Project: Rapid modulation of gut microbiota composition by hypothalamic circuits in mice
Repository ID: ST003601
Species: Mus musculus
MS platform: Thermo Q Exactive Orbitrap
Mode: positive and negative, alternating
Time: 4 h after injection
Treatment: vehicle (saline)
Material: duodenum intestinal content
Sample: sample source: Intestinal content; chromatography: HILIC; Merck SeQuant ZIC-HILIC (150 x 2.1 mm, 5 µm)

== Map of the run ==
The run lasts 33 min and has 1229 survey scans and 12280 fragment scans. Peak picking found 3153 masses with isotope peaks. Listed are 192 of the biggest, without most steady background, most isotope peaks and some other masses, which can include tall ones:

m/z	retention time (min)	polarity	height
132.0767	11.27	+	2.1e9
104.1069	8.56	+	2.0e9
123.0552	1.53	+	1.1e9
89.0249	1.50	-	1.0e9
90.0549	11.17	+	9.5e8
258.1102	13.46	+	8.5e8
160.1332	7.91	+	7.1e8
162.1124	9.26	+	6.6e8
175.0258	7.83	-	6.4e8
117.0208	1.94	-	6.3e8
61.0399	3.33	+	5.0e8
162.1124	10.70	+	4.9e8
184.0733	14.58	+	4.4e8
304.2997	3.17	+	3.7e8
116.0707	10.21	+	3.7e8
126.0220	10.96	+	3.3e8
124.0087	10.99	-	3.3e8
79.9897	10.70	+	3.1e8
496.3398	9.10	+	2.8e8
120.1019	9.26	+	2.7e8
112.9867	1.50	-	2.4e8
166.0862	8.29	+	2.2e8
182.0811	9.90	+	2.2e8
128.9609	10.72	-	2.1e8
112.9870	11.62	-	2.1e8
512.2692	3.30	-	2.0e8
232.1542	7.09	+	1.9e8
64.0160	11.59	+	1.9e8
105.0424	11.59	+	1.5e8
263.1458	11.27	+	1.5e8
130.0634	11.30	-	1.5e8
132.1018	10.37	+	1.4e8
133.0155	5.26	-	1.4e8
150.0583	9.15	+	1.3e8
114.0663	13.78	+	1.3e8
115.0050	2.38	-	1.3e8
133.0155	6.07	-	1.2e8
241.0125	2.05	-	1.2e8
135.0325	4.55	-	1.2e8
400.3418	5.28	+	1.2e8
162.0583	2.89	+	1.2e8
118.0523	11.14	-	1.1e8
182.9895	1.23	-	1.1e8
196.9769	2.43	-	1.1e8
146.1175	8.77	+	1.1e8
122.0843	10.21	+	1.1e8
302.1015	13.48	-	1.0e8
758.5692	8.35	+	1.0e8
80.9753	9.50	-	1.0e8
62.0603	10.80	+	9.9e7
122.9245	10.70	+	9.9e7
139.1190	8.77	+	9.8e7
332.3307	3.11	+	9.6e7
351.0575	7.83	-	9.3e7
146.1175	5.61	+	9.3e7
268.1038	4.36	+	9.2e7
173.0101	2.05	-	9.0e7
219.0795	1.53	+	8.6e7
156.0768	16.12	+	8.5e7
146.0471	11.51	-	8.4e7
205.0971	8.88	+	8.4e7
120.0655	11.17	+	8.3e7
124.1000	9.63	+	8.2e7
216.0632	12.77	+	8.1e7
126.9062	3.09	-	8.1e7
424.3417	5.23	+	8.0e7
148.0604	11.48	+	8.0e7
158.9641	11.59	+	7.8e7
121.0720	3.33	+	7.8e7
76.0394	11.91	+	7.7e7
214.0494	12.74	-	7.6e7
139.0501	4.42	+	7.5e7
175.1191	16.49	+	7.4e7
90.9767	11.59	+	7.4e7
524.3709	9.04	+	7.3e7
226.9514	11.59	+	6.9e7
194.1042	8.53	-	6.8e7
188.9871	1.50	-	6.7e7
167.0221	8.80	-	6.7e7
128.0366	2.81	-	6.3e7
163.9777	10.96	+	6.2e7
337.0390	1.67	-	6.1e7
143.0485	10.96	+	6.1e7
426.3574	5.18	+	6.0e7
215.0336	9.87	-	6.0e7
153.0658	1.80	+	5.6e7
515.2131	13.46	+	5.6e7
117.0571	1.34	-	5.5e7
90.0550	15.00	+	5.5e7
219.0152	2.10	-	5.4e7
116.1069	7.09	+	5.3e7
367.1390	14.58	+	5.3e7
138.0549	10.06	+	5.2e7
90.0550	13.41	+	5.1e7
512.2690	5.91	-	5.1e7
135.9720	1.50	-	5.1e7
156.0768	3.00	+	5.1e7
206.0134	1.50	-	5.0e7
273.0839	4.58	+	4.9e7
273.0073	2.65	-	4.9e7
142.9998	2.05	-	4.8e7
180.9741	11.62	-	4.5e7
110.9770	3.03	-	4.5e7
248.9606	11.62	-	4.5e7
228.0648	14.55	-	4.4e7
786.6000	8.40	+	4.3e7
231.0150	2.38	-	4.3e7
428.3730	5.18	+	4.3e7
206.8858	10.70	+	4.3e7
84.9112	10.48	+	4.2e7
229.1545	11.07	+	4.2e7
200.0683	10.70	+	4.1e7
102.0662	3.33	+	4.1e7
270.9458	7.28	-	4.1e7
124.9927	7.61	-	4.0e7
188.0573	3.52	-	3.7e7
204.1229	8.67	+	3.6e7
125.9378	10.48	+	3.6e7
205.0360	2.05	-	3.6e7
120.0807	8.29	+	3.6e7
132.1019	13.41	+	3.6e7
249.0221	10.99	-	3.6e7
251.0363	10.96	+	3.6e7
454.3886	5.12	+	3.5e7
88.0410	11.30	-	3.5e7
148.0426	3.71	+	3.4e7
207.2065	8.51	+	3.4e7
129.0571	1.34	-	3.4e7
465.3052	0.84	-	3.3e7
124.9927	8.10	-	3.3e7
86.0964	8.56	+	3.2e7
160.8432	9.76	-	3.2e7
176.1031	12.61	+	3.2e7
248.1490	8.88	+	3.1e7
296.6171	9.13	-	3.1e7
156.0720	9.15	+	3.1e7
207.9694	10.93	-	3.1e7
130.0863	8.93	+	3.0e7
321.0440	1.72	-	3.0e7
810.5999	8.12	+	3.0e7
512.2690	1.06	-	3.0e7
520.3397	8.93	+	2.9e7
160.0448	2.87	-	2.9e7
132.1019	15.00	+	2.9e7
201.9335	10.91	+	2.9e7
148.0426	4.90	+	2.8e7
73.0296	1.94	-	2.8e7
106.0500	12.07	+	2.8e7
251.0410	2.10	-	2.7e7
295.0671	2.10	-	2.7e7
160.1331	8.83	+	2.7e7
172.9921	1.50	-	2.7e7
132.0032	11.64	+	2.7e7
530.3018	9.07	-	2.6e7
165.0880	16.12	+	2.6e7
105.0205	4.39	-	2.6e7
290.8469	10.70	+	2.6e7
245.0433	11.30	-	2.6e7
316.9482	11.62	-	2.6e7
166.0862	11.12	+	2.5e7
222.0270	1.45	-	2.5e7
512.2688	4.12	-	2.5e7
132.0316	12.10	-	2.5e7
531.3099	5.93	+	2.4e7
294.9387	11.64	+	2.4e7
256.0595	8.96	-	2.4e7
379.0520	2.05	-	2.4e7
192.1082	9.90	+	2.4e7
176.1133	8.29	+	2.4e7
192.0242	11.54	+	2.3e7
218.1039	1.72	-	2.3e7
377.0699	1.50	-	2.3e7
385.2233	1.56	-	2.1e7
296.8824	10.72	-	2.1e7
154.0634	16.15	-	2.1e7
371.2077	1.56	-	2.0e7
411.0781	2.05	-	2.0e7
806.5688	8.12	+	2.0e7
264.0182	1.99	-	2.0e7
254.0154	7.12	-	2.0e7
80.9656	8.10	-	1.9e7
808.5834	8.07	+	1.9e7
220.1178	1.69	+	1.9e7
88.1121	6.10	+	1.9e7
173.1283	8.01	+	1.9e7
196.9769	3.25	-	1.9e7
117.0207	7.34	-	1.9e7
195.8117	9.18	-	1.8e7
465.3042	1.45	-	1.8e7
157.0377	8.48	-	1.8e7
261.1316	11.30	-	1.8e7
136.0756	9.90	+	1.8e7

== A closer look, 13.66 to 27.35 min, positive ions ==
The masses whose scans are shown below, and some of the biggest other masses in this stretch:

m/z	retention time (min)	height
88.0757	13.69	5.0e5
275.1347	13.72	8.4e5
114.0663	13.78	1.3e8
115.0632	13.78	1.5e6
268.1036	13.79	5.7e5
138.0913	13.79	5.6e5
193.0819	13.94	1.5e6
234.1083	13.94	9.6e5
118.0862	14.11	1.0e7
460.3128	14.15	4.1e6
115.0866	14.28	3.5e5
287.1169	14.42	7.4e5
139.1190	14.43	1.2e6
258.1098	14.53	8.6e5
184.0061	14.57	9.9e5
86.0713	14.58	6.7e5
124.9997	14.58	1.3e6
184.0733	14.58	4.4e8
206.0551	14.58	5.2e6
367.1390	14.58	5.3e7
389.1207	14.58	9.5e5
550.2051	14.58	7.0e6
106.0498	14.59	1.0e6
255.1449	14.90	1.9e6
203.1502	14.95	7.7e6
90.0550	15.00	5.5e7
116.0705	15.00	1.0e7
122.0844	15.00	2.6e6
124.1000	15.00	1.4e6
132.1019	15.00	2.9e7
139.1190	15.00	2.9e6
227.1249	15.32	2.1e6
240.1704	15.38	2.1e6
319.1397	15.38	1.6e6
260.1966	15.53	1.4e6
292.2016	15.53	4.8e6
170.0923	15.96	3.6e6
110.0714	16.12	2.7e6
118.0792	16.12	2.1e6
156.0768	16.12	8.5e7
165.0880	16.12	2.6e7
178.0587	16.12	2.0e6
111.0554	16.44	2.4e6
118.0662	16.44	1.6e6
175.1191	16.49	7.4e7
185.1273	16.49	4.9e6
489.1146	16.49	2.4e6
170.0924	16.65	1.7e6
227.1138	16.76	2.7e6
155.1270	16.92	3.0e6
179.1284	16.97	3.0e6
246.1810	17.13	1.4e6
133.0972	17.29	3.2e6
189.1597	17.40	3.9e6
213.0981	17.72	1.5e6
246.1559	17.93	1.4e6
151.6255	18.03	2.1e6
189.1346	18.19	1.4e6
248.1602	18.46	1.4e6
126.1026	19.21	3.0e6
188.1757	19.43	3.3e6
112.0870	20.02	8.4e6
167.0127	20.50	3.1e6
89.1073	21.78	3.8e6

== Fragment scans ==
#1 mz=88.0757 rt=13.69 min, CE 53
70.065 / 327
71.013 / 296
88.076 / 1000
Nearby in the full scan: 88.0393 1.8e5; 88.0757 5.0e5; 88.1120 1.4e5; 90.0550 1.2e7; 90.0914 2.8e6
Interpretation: Likely formula C4H9NO ([M+H]+, ion C4H10NO+). Confidence 0.93.
Assigned peaks:
- 70.065 = C4H8N+ (loss of H2O)
- 88.076 = C4H10NO+ (precursor)
Structure candidates for C4H9NO [M+H]+, most likely first:
- 0.15 2-(1-Aziridinyl)ethanol, OCCN1CC1
- 0.06 pyrrolidin-3-ol, OC1CCNC1
- 0.06 Morpholine, C1COCCN1
- 0.04 3-aminobutan-2-one, CC(=O)C(C)N
- 0.69 something else

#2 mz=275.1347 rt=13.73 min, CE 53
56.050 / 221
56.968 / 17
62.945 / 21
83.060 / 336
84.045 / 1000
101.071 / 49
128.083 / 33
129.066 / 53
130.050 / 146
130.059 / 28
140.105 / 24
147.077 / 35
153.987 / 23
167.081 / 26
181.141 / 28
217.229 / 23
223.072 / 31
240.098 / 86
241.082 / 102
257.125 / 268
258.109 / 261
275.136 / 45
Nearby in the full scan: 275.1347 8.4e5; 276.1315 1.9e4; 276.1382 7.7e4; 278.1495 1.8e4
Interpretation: Likely formula C10H18N4O5 ([M+H]+, ion C10H19N4O5+). Confidence 1.00. Likely class: Carboxylic acids and derivatives.
Assigned peaks:
- 56.050 = C3H6N+
- 83.060 = C4H7N2+
- 84.045 = C4H6NO+
- 101.071 = C4H9N2O+
- 129.066 = C5H9N2O2+
- 130.050 = C5H8NO3+
- 240.098 = C10H14N3O4+ (loss of H2O + NH3)
- 257.125 = C10H17N4O4+ (loss of H2O)
- 258.109 = C10H16N3O5+ (loss of NH3)
- 275.136 = C10H19N4O5+ (precursor)
Structure candidates for C10H18N4O5 [M+H]+, most likely first:
- 0.18 H-Gln-Gln-OH, NC(=O)CCC(N)C(=O)NC(CCC(N)=O)C(=O)O
- 0.03 Glutaminyl-Gamma-glutamate, NC(=O)CCC(N)C(=O)NC(=O)CCC(N)C(=O)O
- 0.79 something else

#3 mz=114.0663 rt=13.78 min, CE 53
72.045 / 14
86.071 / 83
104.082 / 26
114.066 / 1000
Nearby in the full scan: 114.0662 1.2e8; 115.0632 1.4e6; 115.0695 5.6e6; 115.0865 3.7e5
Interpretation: [M+H]+ of C4H7N3O, probably Creatinine, CN1CC(=O)NC1=N. Confidence 0.71.
Assigned peaks:
- 72.045 = C3H6NO+ (loss of CH2N2)
- 86.071 = C3H8N3+ (loss of CO)
- 114.066 = C4H8N3O+ (precursor)
Structure candidates, most likely first:
- 0.71 Creatinine, CN1CC(=O)NC1=N as [M+H]+
- 0.05 Creatine, CN(CC(=O)O)C(=N)N as [M+H-H2O]+
- 0.24 something else

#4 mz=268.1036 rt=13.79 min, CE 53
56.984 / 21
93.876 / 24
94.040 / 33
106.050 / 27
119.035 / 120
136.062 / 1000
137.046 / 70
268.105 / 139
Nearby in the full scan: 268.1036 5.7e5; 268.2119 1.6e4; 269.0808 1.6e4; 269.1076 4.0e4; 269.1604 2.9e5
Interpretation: [M+H]+ of C10H13N5O4, probably Adenosine, Nc1ncnc2c1ncn2C1OC(CO)C(O)C1O. Confidence 0.84. Likely class: Purine nucleosides.
Assigned peaks:
- 119.035 = C5H3N4+
- 136.062 = C5H6N5+ protonated adenine
- 137.046 = C5H5N4O+
- 268.105 = C10H14N5O4+ (precursor)
Structure candidates for C10H13N5O4 [M+H]+, most likely first:
- 0.84 Adenosine, Nc1ncnc2c1ncn2C1OC(CO)C(O)C1O
- 0.16 something else

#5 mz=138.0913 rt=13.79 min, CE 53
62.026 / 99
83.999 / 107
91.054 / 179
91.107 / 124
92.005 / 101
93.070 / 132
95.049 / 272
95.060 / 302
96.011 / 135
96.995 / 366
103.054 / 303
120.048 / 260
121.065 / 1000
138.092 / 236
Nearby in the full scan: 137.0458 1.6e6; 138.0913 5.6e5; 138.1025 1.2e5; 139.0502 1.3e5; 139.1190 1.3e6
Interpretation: The ion is C8H12NO+. A better scan would help confirm this. Confidence 0.98.
Assigned peaks:
- 91.054 = C7H7+ (loss of CH5NO)
- 93.070 = C7H9+ (loss of CH3NO)
- 95.049 = C6H7O+ (loss of C2H5N)
- 103.054 = C8H7+ (loss of H2O + NH3)
- 121.065 = C8H9O+ (loss of NH3)
- 138.092 = C8H12NO+ (precursor)

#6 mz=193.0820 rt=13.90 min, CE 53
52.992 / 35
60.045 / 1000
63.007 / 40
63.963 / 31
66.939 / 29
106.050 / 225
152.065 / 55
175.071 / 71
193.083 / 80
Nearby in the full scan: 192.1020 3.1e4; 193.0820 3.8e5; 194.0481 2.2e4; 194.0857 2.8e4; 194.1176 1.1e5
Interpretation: The ion is C6H13N2O5+. Possibly formed in the source. Confidence 1.00.
Assigned peaks:
- 60.045 = C2H6NO+
- 63.007 = CH3O3+
- 106.050 = C3H8NO3+ (loss of C3H5NO2)
- 175.071 = C6H11N2O4+ (loss of H2O)
- 193.083 = C6H13N2O5+ (precursor)

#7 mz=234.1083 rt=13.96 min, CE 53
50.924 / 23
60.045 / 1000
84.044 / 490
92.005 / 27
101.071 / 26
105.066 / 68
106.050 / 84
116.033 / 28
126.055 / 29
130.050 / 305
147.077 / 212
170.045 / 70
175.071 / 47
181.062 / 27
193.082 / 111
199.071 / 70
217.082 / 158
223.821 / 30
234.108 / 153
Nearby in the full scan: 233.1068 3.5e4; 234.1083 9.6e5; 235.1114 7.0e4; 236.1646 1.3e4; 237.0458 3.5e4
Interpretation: Likely formula C8H15N3O5 ([M+H]+, ion C8H16N3O5+). Confidence 1.00. Likely class: Carboxylic acids and derivatives.
Assigned peaks:
- 60.045 = C2H6NO+
- 84.044 = C4H6NO+
- 105.066 = C3H9N2O2+
- 106.050 = C3H8NO3+
- 130.050 = C5H8NO3+
- 147.077 = C5H11N2O3+ (loss of C3H5NO2)
- 170.045 = C7H8NO4+
- 175.071 = C6H11N2O4+ (loss of C2H5NO)
- 193.082 = C6H13N2O5+ (loss of C2H3N)
- 199.071 = C8H11N2O4+ (loss of H2O + NH3)
- 217.082 = C8H13N2O5+ (loss of NH3)
- 234.108 = C8H16N3O5+ (precursor)
Structure candidates for C8H15N3O5 [M+H]+, most likely first:
- 0.31 Ser-Gln, NC(=O)CCC(NC(=O)C(N)CO)C(=O)O
- 0.04 Serinyl-Gamma-glutamate, NC(CCC(=O)NC(=O)C(N)CO)C(=O)O
- 0.65 something else

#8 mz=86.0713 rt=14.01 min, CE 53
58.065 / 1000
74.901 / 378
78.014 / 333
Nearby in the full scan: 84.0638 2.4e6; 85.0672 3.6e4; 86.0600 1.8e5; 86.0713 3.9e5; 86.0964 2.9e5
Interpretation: The ion is C3H8N3+. The spectrum may be mixed.

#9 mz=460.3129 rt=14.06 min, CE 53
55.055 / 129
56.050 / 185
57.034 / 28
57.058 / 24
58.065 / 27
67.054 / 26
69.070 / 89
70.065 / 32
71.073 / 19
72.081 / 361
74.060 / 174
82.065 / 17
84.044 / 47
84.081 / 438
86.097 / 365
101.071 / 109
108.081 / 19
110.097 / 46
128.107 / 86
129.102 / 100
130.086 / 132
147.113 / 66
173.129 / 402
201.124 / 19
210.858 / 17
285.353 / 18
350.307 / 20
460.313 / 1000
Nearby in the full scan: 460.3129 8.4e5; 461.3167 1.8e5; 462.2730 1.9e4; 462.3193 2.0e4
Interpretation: Likely formula C21H41N5O6 ([M+H]+, ion C21H42N5O6+). Confidence 0.96.
Assigned peaks:
- 55.055 = C4H7+
- 56.050 = C3H6N+
- 57.034 = C3H5O+
- 58.065 = C3H8N+
- 67.054 = C5H7+
- 69.070 = C5H9+
- 70.065 = C4H8N+
- 72.081 = C4H10N+
- 74.060 = C3H8NO+
- 84.044 = C4H6NO+
- 84.081 = C5H10N+
- 86.097 = C5H12N+
- 101.071 = C4H9N2O+
- 108.081 = C7H10N+
- 110.097 = C7H12N+
- 128.107 = C7H14NO+
- 129.102 = C6H13N2O+
- 130.086 = C6H12NO2+
- 147.113 = C6H15N2O2+
- 173.129 = C8H17N2O2+
- 201.124 = C9H17N2O3+
- 460.313 = C21H42N5O6+ (precursor)

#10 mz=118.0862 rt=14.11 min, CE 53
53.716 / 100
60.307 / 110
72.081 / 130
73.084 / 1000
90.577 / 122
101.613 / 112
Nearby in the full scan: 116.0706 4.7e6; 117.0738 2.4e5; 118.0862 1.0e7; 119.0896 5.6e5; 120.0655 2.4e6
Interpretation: Best ion formula, uncertain: C5H12NO2+. Much of the strong signal is not assigned to this ion.

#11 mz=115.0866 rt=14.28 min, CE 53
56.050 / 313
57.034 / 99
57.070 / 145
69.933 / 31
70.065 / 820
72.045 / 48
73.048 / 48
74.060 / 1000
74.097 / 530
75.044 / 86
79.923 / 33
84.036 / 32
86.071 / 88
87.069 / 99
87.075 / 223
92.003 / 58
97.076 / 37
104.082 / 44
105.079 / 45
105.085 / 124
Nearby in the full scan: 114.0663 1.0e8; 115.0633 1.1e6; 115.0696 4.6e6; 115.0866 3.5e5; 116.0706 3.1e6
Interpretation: The ion is C5H11N2O+. Confidence 1.00.
Assigned peaks:
- 56.050 = C3H6N+ (loss of C2H5NO)
- 57.034 = C3H5O+ (loss of C2H6N2)
- 57.070 = C4H9+ (loss of CH2N2O)
- 70.065 = C4H8N+ (loss of CH3NO)
- 72.045 = C3H6NO+ (loss of C2H5N)
- 74.060 = C3H8NO+ (loss of C2H3N)

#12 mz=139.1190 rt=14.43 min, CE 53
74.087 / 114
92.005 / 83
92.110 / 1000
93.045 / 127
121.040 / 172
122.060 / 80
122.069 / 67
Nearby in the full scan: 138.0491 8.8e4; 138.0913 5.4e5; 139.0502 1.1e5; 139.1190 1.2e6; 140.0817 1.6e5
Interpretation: No confident formula. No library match.

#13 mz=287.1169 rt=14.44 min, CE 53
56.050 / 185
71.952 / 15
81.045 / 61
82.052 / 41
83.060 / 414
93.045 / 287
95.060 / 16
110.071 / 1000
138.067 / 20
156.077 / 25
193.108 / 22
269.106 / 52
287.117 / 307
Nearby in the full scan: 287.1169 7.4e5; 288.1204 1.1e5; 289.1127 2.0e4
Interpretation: Likely formula C11H18N4O3S ([M+H]+, ion C11H19N4O3S+). Confidence 0.97. Likely class: Carboxylic acids and derivatives.
Assigned peaks:
- 56.050 = C3H6N+
- 81.045 = C4H5N2+
- 83.060 = C4H7N2+
- 93.045 = C5H5N2+
- 110.071 = C5H8N3+
- 287.117 = C11H19N4O3S+ (precursor)

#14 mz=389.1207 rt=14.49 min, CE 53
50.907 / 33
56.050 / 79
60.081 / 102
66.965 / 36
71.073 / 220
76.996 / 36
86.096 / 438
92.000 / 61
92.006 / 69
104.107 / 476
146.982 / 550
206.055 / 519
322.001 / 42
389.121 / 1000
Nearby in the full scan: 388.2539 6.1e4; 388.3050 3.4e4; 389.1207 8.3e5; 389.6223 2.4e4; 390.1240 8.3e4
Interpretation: Best ion formula, uncertain: C10H28N2NaO8P2+. Confidence 0.85.
Assigned peaks:
- 56.050 = C3H6N+
- 60.081 = C3H10N+
- 86.096 = C5H12N+
- 92.000 = C4N2O+•
- 104.107 = C5H14NO+
- 206.055 = C5H14NNaO4P+
- 389.121 = C10H28N2NaO8P2+ (precursor)

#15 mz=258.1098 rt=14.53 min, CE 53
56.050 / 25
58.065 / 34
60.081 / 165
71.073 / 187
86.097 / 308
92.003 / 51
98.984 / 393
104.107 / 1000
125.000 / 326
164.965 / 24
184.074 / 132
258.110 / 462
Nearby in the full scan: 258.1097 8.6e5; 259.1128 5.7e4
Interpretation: Glycero-3-phosphocholine, C8H20NO6P, [M+H]+, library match (level 2). SMILES C[N+](C)(C)CCOP(=O)([O-])OCC(O)CO. Belongs to Glycerophospholipids.
Assigned peaks:
- 56.050 = C3H6N+
- 58.065 = C3H8N+
- 60.081 = C3H10N+
- 86.097 = C5H12N+
- 98.984 = H4O4P+
- 104.107 = C5H14NO+
- 125.000 = C2H6O4P+
- 184.074 = C5H15NO4P+ (loss of C3H6O2)
- 258.110 = C8H21NO6P+ (precursor)

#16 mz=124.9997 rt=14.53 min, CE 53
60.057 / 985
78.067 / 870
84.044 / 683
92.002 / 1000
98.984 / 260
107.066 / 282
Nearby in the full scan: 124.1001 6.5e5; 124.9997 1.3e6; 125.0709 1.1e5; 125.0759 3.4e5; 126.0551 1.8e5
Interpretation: The ion is C2H6O4P+. Possibly formed in the source. Much of the strong signal is not assigned to this ion.

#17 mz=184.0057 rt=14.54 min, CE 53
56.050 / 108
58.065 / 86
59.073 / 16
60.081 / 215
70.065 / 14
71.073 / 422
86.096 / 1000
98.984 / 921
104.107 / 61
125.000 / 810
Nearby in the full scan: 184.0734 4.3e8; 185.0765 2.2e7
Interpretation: No confident formula. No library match. The spectrum may be mixed.

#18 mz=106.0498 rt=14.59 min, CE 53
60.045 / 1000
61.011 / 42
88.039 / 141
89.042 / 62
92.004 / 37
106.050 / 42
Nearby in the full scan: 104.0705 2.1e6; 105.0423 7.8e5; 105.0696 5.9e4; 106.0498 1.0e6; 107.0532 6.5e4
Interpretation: The ion is C3H8NO3+. Confidence 1.00.
Assigned peaks:
- 60.045 = C2H6NO+ (loss of CH2O2)
- 88.039 = C3H6NO2+ (loss of H2O)
- 106.050 = C3H8NO3+ (precursor)

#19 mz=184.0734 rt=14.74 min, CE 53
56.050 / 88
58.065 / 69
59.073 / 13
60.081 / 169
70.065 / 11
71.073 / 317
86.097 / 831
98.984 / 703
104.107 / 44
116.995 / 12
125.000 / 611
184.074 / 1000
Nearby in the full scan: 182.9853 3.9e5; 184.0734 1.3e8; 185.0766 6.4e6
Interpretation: The ion is C5H15NO4P+. Confidence 1.00.
Assigned peaks:
- 56.050 = C3H6N+
- 58.065 = C3H8N+
- 60.081 = C3H10N+
- 86.097 = C5H12N+ (loss of H3PO4)
- 98.984 = H4O4P+ (loss of C5H11N)
- 104.107 = C5H14NO+ (loss of HPO3)
- 125.000 = C2H6O4P+ (loss of C3H9N)
- 184.074 = C5H15NO4P+ (precursor)

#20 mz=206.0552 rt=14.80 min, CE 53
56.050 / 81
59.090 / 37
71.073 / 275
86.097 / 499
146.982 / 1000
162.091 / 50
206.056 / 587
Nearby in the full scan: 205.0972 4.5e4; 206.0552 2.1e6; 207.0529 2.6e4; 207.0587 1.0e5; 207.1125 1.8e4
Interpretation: Elutes with scan 19, and together they fit one molecule, C5H14NO4P, as [M+H]+ there and [M+Na]+ here. [M+Na]+ of C5H14NO4P, probably Phosphocholine, C[N+](C)(C)CCOP(=O)([O-])O. Confidence 0.88. Likely class: Organic phosphoric acids and derivatives.
Assigned peaks:
- 56.050 = C3H6N+
- 86.097 = C5H12N+
- 146.982 = C2H5NaO4P+ (loss of C3H9N)
- 206.056 = C5H14NNaO4P+ (precursor)
Structure candidates for C5H14NO4P [M+Na]+, most likely first:
- 0.88 Phosphocholine, C[N+](C)(C)CCOP(=O)([O-])O
- 0.12 something else

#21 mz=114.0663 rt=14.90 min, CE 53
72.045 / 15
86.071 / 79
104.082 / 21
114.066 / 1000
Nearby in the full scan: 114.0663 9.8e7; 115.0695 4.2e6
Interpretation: [M+H]+ of C4H7N3O, probably Creatinine, CN1CC(=O)NC1=N. Confidence 0.71.
Assigned peaks:
- 72.045 = C3H6NO+ (loss of CH2N2)
- 86.071 = C3H8N3+ (loss of CO)
- 114.066 = C4H8N3O+ (precursor)
Structure candidates, most likely first:
- 0.71 Creatinine, CN1CC(=O)NC1=N as [M+H]+
- 0.05 Creatine, CN(CC(=O)O)C(=N)N as [M+H-H2O]+
- 0.24 something else

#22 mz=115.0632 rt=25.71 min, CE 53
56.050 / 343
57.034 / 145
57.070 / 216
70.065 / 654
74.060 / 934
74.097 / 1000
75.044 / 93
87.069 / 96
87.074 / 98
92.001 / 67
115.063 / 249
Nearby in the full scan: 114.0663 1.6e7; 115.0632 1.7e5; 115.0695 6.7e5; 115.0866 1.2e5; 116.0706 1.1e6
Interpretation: By mass alone: 75.044 C3H7O2+, 74.060 C3H8NO+, 70.065 C4H8N+, 57.070 C4H9+, 57.034 C3H5O+, 56.050 C3H6N+. Commonly read as 70.065 (proline immonium), though other structures fit. No confident formula. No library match. The spectrum may be mixed.

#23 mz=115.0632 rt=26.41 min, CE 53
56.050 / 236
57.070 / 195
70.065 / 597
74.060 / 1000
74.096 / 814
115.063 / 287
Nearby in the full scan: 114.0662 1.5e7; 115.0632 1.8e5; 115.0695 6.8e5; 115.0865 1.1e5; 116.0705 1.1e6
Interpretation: By mass alone: 74.060 C3H8NO+, 70.065 C4H8N+, 57.070 C4H9+, 56.050 C3H6N+. Commonly read as 70.065 (proline immonium), though other structures fit. No confident formula. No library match. The spectrum may be mixed.

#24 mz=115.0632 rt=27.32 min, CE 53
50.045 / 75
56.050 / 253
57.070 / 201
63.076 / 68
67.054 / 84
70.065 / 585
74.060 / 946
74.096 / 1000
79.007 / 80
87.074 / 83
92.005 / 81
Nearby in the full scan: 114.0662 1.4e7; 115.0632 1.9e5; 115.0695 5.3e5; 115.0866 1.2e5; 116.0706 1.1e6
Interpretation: By mass alone: 74.060 C3H8NO+, 70.065 C4H8N+, 67.054 C5H7+, 57.070 C4H9+, 56.050 C3H6N+. Commonly read as 70.065 (proline immonium), though other structures fit. No confident formula. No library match. The spectrum may be mixed.

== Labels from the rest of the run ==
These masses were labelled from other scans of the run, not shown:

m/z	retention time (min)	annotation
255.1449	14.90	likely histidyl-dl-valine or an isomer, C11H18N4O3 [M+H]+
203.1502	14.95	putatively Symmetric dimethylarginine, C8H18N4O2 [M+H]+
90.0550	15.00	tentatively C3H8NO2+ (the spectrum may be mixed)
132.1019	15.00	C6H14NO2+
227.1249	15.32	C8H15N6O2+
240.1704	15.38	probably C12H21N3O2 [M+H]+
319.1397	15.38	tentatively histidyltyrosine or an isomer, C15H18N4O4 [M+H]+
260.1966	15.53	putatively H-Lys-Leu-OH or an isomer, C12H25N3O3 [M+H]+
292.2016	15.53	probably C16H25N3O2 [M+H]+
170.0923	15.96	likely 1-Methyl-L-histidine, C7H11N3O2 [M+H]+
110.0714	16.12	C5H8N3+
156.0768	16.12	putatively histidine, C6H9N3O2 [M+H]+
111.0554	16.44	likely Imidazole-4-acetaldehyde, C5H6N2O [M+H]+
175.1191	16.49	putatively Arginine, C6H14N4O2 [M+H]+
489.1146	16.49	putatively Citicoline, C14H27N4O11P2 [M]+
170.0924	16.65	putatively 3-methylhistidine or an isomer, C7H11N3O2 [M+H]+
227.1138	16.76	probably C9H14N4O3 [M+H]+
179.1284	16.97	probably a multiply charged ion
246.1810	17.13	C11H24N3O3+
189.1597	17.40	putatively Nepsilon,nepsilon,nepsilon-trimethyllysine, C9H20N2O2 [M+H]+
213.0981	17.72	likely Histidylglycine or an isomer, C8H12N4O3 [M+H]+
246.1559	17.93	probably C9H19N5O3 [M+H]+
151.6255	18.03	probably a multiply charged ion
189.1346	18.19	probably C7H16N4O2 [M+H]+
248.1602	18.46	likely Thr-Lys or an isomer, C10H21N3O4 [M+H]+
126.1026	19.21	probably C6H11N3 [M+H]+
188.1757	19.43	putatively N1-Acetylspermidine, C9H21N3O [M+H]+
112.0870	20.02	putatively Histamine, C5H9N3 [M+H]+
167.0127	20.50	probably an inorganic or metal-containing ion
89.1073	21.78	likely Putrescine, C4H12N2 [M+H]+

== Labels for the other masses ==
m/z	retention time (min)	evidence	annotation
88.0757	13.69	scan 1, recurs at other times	probably C4H9NO [M+H]+ (perhaps background, or a peak's tail)
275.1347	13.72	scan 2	probably C10H18N4O5 [M+H]+
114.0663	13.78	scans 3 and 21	likely Creatinine, C4H7N3O [M+H]+
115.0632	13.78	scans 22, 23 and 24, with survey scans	probably an isotope peak of 114.0663
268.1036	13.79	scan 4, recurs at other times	likely Adenosine, C10H13N5O4 [M+H]+ (perhaps background, or a peak's tail)
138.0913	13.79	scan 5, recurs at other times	probably C8H12NO+ (perhaps background, or a peak's tail)
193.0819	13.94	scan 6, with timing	C6H13N2O5+, probably an in-source fragment of the molecule that gives 234.1083 (C8H15N3O5)
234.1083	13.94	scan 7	probably C8H15N3O5 [M+H]+
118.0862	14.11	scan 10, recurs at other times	tentatively C5H12NO2+ (the spectrum may be mixed) (perhaps background, or a peak's tail)
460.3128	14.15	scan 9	probably C21H41N5O6 [M+H]+
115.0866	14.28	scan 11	C5H11N2O+
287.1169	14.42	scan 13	probably C11H18N4O3S [M+H]+
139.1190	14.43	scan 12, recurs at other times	unlabelled (perhaps background, or a peak's tail)
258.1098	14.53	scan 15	putatively Glycero-3-phosphocholine, C8H20NO6P [M+H]+
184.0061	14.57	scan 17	unlabelled
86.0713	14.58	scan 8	probably C3H8N3+ (the spectrum may be mixed)
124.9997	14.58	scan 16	probably C2H6O4P+ (the spectrum may be mixed)
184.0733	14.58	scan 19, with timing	probably [M+H]+ of the molecule that gives 206.0551 (likely Phosphocholine)
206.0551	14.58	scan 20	likely Phosphocholine, C5H14NO4P [M+Na]+
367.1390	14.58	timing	probably [2M+H]+ of the molecule that gives 206.0551 (likely Phosphocholine)
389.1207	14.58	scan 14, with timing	probably [2M+Na]+ of the molecule that gives 206.0551 (likely Phosphocholine)
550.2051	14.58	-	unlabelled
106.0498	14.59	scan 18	C3H8NO3+
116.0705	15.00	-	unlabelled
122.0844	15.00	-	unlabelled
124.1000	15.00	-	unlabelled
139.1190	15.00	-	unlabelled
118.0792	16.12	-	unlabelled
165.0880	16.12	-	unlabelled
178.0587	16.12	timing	probably [M+Na]+ of the molecule that gives 156.0768 (putatively histidine)
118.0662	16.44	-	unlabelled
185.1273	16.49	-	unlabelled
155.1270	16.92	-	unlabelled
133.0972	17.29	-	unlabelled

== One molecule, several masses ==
- At 13.94 min, 2 masses probably come from one molecule, C8H15N3O5: 234.1083 [M+H]+ and 193.0819 fragment.
- At 14.58 min, 4 masses probably come from one molecule, likely Phosphocholine (C5H14NO4P): 206.0551 [M+Na]+, 184.0733 [M+H]+, 367.1390 [2M+H]+ and 389.1207 [2M+Na]+.
- At 16.12 min, 2 masses probably come from one molecule, putatively histidine (C6H9N3O2): 156.0768 [M+H]+ and 178.0587 [M+Na]+.